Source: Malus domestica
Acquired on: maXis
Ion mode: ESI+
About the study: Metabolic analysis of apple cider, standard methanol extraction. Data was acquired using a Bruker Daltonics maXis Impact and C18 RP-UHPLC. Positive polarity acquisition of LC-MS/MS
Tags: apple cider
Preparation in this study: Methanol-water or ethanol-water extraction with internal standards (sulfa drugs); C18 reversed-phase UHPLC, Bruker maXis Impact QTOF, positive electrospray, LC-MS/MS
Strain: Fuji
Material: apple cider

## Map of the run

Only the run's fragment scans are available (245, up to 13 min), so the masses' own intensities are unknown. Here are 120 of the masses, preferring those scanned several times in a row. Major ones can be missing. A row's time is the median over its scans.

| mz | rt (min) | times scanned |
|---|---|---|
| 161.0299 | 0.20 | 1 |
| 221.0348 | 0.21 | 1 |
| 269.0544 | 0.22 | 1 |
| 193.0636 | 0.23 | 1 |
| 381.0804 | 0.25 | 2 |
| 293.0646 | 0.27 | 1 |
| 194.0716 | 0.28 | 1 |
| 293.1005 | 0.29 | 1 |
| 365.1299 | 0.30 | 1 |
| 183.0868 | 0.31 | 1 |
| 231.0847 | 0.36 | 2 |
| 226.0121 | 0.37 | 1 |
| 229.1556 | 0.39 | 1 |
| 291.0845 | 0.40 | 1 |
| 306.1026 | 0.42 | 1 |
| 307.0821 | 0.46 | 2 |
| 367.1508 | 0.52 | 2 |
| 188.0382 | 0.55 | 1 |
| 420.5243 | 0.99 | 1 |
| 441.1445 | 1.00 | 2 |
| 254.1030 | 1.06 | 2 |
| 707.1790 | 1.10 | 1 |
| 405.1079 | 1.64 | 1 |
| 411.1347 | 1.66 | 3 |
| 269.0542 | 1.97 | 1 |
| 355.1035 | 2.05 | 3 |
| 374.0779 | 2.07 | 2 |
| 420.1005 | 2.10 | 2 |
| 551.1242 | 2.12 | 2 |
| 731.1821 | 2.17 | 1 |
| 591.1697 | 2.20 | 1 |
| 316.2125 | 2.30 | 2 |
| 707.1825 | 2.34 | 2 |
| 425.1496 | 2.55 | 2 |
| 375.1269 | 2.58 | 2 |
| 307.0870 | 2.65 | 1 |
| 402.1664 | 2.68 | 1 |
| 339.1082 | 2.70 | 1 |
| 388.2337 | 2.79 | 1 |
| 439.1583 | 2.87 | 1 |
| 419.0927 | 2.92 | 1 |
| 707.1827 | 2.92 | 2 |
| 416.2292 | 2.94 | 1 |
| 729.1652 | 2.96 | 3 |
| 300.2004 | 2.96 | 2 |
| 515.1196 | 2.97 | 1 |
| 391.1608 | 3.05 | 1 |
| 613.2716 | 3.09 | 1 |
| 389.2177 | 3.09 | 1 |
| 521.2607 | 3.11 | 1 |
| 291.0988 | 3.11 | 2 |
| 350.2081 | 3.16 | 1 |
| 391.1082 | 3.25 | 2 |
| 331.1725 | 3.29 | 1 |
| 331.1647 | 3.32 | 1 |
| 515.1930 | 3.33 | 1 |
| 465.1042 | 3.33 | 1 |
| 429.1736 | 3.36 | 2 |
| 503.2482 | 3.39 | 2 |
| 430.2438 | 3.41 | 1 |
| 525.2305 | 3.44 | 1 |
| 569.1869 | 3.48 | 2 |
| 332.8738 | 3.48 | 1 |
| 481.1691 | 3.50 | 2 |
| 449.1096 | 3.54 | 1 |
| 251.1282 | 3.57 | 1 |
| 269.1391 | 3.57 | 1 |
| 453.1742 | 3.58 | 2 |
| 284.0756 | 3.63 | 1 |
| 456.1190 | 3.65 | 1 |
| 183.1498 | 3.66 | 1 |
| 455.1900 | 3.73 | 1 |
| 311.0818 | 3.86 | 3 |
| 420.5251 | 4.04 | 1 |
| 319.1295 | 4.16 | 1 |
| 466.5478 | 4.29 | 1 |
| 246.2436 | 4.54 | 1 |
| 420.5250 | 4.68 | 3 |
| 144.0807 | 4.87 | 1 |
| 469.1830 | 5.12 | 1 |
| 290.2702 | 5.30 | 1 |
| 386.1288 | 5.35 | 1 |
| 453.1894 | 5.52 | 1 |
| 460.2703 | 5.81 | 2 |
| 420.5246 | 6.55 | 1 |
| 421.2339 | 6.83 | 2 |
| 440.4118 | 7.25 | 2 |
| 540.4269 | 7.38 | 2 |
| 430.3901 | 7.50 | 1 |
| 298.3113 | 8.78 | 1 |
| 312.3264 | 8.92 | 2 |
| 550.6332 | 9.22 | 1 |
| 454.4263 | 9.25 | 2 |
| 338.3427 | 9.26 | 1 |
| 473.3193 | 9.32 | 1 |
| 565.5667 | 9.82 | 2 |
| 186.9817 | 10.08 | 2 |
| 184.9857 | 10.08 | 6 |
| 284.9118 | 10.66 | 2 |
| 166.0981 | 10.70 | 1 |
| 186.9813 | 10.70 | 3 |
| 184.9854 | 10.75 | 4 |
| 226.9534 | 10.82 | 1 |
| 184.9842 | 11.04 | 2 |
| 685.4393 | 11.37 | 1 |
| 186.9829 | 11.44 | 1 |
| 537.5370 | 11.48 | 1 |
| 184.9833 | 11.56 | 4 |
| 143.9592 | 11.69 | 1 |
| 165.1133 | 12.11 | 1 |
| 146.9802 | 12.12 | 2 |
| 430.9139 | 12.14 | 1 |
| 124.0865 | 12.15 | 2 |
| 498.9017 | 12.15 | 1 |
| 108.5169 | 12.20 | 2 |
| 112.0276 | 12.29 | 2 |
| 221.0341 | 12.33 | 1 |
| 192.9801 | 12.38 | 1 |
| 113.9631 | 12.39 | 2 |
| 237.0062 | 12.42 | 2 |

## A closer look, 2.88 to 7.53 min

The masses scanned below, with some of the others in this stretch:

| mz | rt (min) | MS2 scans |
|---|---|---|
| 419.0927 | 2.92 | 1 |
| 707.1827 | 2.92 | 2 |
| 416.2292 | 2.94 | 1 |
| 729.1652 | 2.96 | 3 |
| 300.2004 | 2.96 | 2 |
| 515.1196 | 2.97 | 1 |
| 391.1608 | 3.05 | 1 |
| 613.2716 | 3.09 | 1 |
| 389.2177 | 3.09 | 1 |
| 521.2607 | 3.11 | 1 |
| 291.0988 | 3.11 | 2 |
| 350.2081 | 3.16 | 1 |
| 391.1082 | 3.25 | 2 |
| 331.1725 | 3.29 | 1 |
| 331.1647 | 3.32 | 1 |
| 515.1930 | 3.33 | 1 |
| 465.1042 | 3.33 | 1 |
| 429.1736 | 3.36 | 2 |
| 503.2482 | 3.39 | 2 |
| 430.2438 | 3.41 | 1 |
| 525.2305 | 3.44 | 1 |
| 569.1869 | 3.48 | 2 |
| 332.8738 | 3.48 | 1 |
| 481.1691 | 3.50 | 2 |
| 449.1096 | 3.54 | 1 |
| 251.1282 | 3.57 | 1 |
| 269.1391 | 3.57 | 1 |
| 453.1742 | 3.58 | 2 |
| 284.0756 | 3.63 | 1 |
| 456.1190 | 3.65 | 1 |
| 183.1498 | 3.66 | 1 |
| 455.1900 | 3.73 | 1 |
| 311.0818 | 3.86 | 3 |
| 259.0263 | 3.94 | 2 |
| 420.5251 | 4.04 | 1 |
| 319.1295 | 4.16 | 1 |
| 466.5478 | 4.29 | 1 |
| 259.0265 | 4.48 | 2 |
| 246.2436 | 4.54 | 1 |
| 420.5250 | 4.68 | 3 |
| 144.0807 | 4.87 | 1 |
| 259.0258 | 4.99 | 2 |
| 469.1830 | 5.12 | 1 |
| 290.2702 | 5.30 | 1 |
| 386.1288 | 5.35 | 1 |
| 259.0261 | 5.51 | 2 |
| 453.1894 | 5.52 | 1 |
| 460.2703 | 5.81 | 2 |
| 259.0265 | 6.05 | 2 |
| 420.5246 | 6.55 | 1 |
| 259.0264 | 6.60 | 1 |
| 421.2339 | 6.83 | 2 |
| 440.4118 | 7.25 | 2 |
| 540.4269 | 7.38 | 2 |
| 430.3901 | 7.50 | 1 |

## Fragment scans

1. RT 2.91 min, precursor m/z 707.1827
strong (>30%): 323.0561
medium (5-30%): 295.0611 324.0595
Tentative composition C32H35O18+.
Fragment ions: 295.0611 C17H11O5+; 323.0561 C18H11O6+

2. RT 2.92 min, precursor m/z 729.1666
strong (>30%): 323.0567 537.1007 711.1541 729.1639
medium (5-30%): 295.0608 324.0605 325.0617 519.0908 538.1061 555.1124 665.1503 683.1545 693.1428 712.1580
Tentative composition C32H34NaO18+.
Structure candidates for C32H34O18 [M+Na]+, most likely first: O=C(OC1CC(O)(C(=O)O)CC(O)C1O)C1=Cc2cc(O)c(O)cc2C(c2ccc(O)c(O)c2)C1C(=O)OC1CC(O)(C(=O)O)CC(O)C1O 0.14; O=C(C=Cc1cc(O)c2c(c1)C(C(=O)OC1CC(O)(C(=O)O)CC(O)C1O)C(c1ccc(O)c(O)c1)O2)OC1CC(O)(C(=O)O)CC(O)C1O 0.07; O=C(C=Cc1cc(O)c2c(c1)C(c1ccc(O)c(O)c1)C(C(=O)OC1CC(O)(C(=O)O)CC(O)C1O)O2)OC1CC(O)(C(=O)O)CC(O)C1O 0.05; O=C(C=Cc1cc(O)c(O)c(-c2cc(C=CC(=O)OC3CC(O)(C(=O)O)CC(O)C3O)cc(O)c2O)c1)OC1CC(O)(C(=O)O)CC(O)C1O 0.04; O=C(C=Cc1ccc(O)c2c1C(C(=O)OC1CC(O)(C(=O)O)CC(O)C1O)C(c1ccc(O)c(O)c1)O2)OC1CC(O)(C(=O)O)CC(O)C1O 0.03; something else 0.67
Fragment ions: 665.1503 C31H30NaO15+ (CH2O2 + H2O lost); 683.1545 C31H32NaO16+ (CH2O2 lost); 711.1541 C32H32NaO17+ (H2O lost); 729.1639 precursor

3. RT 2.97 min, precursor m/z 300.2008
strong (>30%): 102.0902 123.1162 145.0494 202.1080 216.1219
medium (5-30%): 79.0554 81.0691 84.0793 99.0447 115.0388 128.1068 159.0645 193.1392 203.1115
Likely magnesium adduct ion: MgC12H31NO4Na+.

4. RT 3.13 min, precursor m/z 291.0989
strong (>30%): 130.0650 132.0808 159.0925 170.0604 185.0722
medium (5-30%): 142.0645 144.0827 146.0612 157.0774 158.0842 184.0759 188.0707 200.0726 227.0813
Tentatively Malonyltryptophan, O=C(O)CC(=O)NC(Cc1c[nH]c2ccccc12)C(=O)O (C14H14N2O5, [M+H]+). Class: Carboxylic acids and derivatives.
Structure candidates for C14H14N2O5 [M+H]+, most likely first: Malonyltryptophan, O=C(O)CC(=O)NC(Cc1c[nH]c2ccccc12)C(=O)O 0.66; something else 0.34
Fragment ions: 130.0650 C9H8N+; 132.0808 C9H10N+; 142.0645 C10H8N+; 158.0842 C10H10N2+•; 159.0925 C10H11N2+; 170.0604 C11H8NO+; 184.0759 C12H10NO+; 188.0707 C11H10NO2+; 227.0813 C13H11N2O2+ (CH2O2 + H2O lost)

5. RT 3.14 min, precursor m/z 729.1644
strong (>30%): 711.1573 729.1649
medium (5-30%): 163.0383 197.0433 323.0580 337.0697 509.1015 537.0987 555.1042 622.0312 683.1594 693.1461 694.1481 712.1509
Tentative composition C32H34NaO18+.
Fragment ions: 163.0383 C9H7O3+; 197.0433 C9H9O5+; 509.1015 C24H22NaO11+; 683.1594 C31H32NaO16+ (CH2O2 lost); 729.1649 precursor

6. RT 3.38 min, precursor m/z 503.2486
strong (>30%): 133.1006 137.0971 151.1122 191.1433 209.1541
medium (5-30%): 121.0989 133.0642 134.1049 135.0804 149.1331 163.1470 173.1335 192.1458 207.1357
Tentatively CC1=C(C=CC(C)OC2OC(COC3OCC(O)C(O)C3O)C(O)C(O)C2O)C(C)(C)CC(=O)C1 or a related isomer (C24H38O11, [M+H]+). Class: Fatty Acyls.
Structure candidates for C24H38O11 [M+H]+, most likely first: CC1=C(C=CC(C)OC2OC(COC3OCC(O)C(O)C3O)C(O)C(O)C2O)C(C)(C)CC(=O)C1 0.25; CC1=CC(=O)CC(C)(C)C1C=CC(C)OC1OC(COC2OC(CO)C(O)C2O)C(O)C(O)C1O 0.07; CC1=C(C=CC(C)OC2OC(CO)C(O)C(O)C2OC2OCC(O)(CO)C2O)C(C)(C)CC(=O)C1 0.05; 3-Oxo-alpha-ionol 9-[apiosyl-(1->6)-glucoside], CC1=CC(=O)CC(C)(C)C1C=CC(C)OC1OC(COC2OCC(O)(CO)C2O)C(O)C(O)C1O 0.03; something else 0.60
Fragment ions: 133.0642 C9H9O+; 133.1006 C10H13+; 135.0804 C9H11O+; 149.1331 C11H17+; 151.1122 C10H15O+; 163.1470 C12H19+; 173.1335 C13H17+; 191.1433 C13H19O+; 209.1541 C13H21O2+

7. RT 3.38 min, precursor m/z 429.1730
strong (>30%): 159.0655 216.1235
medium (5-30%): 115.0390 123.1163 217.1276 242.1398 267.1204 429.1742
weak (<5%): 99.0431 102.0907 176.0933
Ion formula C18H30NaO10+; adduct and structure open. A better scan would help confirm this. Much of the strong signal is not assigned to this ion.

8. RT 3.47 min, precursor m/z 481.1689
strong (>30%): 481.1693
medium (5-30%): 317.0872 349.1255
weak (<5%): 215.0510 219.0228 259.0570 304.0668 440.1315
Tentatively Gein, C=CCc1ccc(OC2OC(COC3OCC(O)C(O)C3O)C(O)C(O)C2O)c(OC)c1 or a related isomer (C21H30O11, [M+Na]+).
Structure candidates for C21H30O11 [M+Na]+, most likely first: Gein, C=CCc1ccc(OC2OC(COC3OCC(O)C(O)C3O)C(O)C(O)C2O)c(OC)c1 0.14; Eugenol O-[a-Arabinofuranosyl-(1->6)-b-glucopyranoside], C=CCc1ccc(OC2OC(COC3OC(CO)C(O)C3O)C(O)C(O)C2O)c(OC)c1 0.09; 2-Methoxy-4-allylphenyl 6-O-apio-furanosyl-glucopyranoside, C=CCc1ccc(OC2OC(COC3OCC(O)(CO)C3O)C(O)C(O)C2O)c(OC)c1 0.09; something else 0.68
Fragment ions: 215.0510 C7H12NaO6+; 259.0570 C12H12NaO5+; 317.0872 C13H17O9+; 349.1255 C16H22NaO7+; 481.1693 precursor

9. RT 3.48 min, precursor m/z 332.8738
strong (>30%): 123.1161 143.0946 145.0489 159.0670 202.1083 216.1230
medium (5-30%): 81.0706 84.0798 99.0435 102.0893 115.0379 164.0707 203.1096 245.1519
Fragments with one fitting formula: 123.1161 C9H15+, 84.0798 C5H10N+, 81.0706 C6H9+.

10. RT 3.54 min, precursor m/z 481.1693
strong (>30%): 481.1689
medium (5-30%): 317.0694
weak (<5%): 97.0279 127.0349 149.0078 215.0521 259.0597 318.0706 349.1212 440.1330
Ion formula C21H30NaO11+; adduct and structure open. A better scan would help confirm this.

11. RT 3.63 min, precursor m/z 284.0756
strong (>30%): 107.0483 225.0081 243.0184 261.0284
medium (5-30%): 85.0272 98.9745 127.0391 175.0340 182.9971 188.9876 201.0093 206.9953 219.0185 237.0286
Likely metal adduct ion.

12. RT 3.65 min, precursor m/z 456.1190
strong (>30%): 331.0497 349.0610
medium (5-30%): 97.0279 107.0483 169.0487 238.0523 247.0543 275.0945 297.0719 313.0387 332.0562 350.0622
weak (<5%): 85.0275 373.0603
No confident match or formula.

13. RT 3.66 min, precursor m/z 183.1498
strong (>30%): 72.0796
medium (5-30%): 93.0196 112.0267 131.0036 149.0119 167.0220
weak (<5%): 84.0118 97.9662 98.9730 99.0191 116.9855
Tentative composition C10H19N2O+.
Fragment ions: 72.0796 C4H10N+

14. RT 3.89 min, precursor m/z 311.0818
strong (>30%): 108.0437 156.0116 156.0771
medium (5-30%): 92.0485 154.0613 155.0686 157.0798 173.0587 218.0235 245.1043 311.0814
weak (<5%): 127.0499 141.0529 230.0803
Likely Sulfadimethoxine, COc1cc(NS(=O)(=O)c2ccc(N)cc2)nc(OC)n1 (C12H14N4O4S, [M+H]+). Class: Benzene and substituted derivatives.
Structure candidates for C12H14N4O4S [M+H]+, most likely first: Sulfadimethoxine, COc1cc(NS(=O)(=O)c2ccc(N)cc2)nc(OC)n1 0.79; sulphamoprine, COc1cc(OC)nc(NS(=O)(=O)c2ccc(N)cc2)n1 0.09; Sulfadoxine, COc1ncnc(NS(=O)(=O)c2ccc(N)cc2)c1OC 0.05; something else 0.07
Fragment ions: 92.0485 C6H6N+ (*c1ccc(N)cc1); 108.0437 C6H6NO+; 154.0613 C6H8N3O2+ (*Nc1cc(OC)nc(OC)n1); 156.0116 C6H6NO2S+ (*S(=O)(=O)c1ccc(N)cc1); 156.0771 C6H10N3O2+ (*Nc1cc(OC)nc(OC)n1); 218.0235 C6H8N3O4S+ (*S(=O)(=O)Nc1cc(OC)nc(OC)n1); 245.1043 C12H13N4O2+ (H2O2S lost); 311.0814 precursor

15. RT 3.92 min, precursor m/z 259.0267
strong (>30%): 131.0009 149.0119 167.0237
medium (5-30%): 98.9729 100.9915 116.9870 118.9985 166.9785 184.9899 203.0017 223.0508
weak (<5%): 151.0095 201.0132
Likely metal adduct ion.

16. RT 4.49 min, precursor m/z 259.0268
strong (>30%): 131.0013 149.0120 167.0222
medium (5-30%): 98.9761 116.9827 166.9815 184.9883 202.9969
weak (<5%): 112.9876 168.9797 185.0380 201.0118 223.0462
Likely metal adduct ion.

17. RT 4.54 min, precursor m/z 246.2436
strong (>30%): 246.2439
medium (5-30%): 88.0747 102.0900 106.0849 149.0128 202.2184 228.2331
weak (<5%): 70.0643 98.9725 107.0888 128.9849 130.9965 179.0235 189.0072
Ion formula C14H32NO2+; adduct and structure open. A better scan would help confirm this.
Structure candidates, most likely first: Myristic acid, CCCCCCCCCCCCCC(=O)O as [M+NH4]+ 0.27; 2-[decyl(2-hydroxyethyl)amino]ethanol, CCCCCCCCCCN(CCO)CCO as [M+H]+ 0.06; something else 0.67
Fragment ions: 70.0643 C4H8N+; 88.0747 C4H10NO+; 102.0900 C5H12NO+; 106.0849 C4H12NO2+; 228.2331 C14H30NO+ (H2O lost); 246.2439 precursor

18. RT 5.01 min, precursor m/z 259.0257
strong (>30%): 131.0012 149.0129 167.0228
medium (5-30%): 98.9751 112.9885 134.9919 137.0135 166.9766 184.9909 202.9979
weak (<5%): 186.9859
Likely metal adduct ion.

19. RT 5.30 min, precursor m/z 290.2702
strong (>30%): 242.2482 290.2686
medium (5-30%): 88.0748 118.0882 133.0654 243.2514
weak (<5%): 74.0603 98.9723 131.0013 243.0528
Tentative composition C16H36NO3+. A better scan would help confirm this.
Fragment ions: 88.0748 C4H10NO+; 242.2482 C15H32NO+ (CH4O2 lost); 290.2686 precursor

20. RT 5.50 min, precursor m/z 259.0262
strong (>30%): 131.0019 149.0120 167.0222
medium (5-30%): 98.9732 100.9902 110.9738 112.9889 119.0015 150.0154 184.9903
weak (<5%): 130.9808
Likely metal adduct ion.

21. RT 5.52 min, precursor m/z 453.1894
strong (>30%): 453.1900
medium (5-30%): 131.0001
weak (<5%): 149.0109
Ion formula C24H30NaO7+; adduct and structure open. This ion alone may not settle the call.

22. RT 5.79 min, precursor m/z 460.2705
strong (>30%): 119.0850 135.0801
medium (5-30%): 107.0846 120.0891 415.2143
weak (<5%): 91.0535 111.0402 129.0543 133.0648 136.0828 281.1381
Fragments with one fitting formula: 119.0850 C9H11+. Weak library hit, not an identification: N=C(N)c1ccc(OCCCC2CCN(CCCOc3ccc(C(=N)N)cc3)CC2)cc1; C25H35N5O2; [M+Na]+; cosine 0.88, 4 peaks.

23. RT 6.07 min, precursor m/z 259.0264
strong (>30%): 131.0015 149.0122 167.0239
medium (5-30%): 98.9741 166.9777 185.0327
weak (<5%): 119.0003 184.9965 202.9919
Likely metal adduct ion.

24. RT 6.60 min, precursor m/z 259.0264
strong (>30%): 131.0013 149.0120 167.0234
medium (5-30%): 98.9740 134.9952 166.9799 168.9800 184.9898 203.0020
Likely metal adduct ion.

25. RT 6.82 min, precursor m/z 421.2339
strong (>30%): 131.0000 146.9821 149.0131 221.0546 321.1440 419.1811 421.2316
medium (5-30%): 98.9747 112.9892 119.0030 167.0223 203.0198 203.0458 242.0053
Likely Tri(butoxyethyl)phosphate, CCCCOCCOP(=O)(OCCOCCCC)OCCOCCCC (C18H39O7P, [M+Na]+). Class: Organic phosphoric acids and derivatives.
Structure candidates for C18H39O7P [M+Na]+, most likely first: Tri(butoxyethyl)phosphate, CCCCOCCOP(=O)(OCCOCCCC)OCCOCCCC 0.90; something else 0.10
Fragment ions: 146.9821 C2H5NaO4P+; 221.0546 C6H15NaO5P+; 321.1440 C12H27NaO6P+; 421.2316 precursor

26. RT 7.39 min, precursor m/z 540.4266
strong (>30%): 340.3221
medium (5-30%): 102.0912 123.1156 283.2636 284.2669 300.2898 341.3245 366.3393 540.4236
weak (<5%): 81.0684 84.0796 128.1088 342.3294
C31H58NO6+; most likely C31H57NO6 as [M+H]+. No structure assigned. Class: Fatty Acyls.
Structure candidates for C31H57NO6 [M+H]+, most likely first: CCCCCCCCCCCCCCCC(=O)OCCN1C(C)(C)CC(OC(=O)CCC(=O)O)CC1(C)C (in silico) 0.23; something else 0.77
Fragment ions: 102.0912 C5H12NO+; 123.1156 C9H15+; 283.2636 C18H35O2+; 300.2898 C18H38NO2+; 340.3221 C21H42NO2+; 540.4236 precursor

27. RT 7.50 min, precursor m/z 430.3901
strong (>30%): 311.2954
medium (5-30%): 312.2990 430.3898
Tentatively bis(2-hydroxyethyl)-methyl-(2-octadecanoyloxyethyl)azanium, CCCCCCCCCCCCCCCCCC(=O)OCC[N+](C)(CCO)CCO or a related isomer (C25H52NO4, [M]+).
Fragment ions: 311.2954 C20H39O2+; 430.3898 precursor

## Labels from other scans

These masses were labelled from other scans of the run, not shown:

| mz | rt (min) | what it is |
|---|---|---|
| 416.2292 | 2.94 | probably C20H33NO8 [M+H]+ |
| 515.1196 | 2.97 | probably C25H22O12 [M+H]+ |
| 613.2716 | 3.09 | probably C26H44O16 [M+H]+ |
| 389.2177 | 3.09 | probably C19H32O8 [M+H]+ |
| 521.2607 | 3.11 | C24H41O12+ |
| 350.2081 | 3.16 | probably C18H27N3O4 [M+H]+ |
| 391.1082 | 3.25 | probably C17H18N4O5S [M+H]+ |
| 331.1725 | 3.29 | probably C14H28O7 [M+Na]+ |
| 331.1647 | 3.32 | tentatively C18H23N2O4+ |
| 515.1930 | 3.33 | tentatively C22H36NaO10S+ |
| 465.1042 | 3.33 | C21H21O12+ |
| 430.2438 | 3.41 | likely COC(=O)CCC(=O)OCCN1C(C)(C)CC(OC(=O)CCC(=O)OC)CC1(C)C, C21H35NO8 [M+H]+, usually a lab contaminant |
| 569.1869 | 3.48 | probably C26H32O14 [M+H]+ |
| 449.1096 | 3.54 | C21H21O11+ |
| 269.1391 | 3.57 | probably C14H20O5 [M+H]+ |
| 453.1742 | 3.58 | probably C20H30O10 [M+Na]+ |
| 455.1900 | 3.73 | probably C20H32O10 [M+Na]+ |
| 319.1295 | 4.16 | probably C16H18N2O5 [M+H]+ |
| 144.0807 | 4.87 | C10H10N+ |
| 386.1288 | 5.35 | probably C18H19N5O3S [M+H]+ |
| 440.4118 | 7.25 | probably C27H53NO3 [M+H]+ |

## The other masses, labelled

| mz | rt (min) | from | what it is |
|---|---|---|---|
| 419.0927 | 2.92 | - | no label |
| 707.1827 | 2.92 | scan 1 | tentatively C32H35O18+ |
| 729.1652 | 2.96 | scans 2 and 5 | tentatively C32H34NaO18+ |
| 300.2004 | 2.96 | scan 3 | probably a magnesium adduct ion |
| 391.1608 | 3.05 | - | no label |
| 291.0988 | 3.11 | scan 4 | tentatively Malonyltryptophan, C14H14N2O5 [M+H]+ |
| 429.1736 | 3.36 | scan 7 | probably C18H30NaO10+ (the spectrum may be mixed) |
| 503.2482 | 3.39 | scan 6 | tentatively CC1=C(C=CC(C)OC2OC(COC3OCC(O)C(O)C3O)C(O)C(O)C2O)C(C)(C)CC(=O)C1 or an isomer, C24H38O11 [M+H]+ |
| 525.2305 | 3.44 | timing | probably [M+Na]+ of the molecule that gives 503.2482 (C24H38O11) |
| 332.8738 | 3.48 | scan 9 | no label |
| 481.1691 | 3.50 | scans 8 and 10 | tentatively Gein or an isomer, C21H30O11 [M+Na]+ |
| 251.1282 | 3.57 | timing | probably [M+H-H2O]+ of the molecule that gives 269.1391 (C14H20O5) |
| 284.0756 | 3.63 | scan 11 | probably a metal adduct ion |
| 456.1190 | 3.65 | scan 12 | no label |
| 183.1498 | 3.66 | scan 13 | tentatively C10H19N2O+ |
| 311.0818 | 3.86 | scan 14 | likely Sulfadimethoxine, C12H14N4O4S [M+H]+, often an added standard |
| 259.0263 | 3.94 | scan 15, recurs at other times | probably a metal adduct ion (perhaps background, or a peak's tail) |
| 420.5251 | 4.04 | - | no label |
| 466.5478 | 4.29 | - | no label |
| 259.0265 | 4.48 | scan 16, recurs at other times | probably a metal adduct ion (perhaps background, or a peak's tail) |
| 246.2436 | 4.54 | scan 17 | probably C14H32NO2+ |
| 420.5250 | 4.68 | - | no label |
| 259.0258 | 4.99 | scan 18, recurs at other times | probably a metal adduct ion (perhaps background, or a peak's tail) |
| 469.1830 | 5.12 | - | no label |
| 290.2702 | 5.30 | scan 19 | tentatively C16H36NO3+ |
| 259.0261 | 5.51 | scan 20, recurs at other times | probably a metal adduct ion (perhaps background, or a peak's tail) |
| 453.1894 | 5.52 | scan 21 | probably C24H30NaO7+ |
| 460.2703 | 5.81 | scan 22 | no label |
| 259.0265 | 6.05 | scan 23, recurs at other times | probably a metal adduct ion (perhaps background, or a peak's tail) |
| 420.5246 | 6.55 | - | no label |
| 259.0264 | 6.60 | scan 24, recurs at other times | probably a metal adduct ion (perhaps background, or a peak's tail) |
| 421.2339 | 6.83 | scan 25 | likely Tri(butoxyethyl)phosphate, C18H39O7P [M+Na]+, usually a lab contaminant |
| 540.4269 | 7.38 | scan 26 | probably C31H57NO6 [M+H]+ |
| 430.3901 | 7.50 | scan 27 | tentatively bis(2-hydroxyethyl)-methyl-(2-octadecanoyloxyethyl)azanium or an isomer, C25H52NO4 [M]+, usually a lab contaminant |

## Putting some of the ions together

- At 3.39 min, 2 masses probably come from one molecule, tentatively CC1=C(C=CC(C)OC2OC(COC3OCC(O)C(O)C3O)C(O)C(O)C2O)C(C)(C)CC(=O)C1 or an isomer (C24H38O11): 503.2482 [M+H]+ and 525.2305 [M+Na]+.
- At 3.57 min, 2 masses probably come from one molecule, C14H20O5: 269.1391 [M+H]+ and 251.1282 [M+H-H2O]+.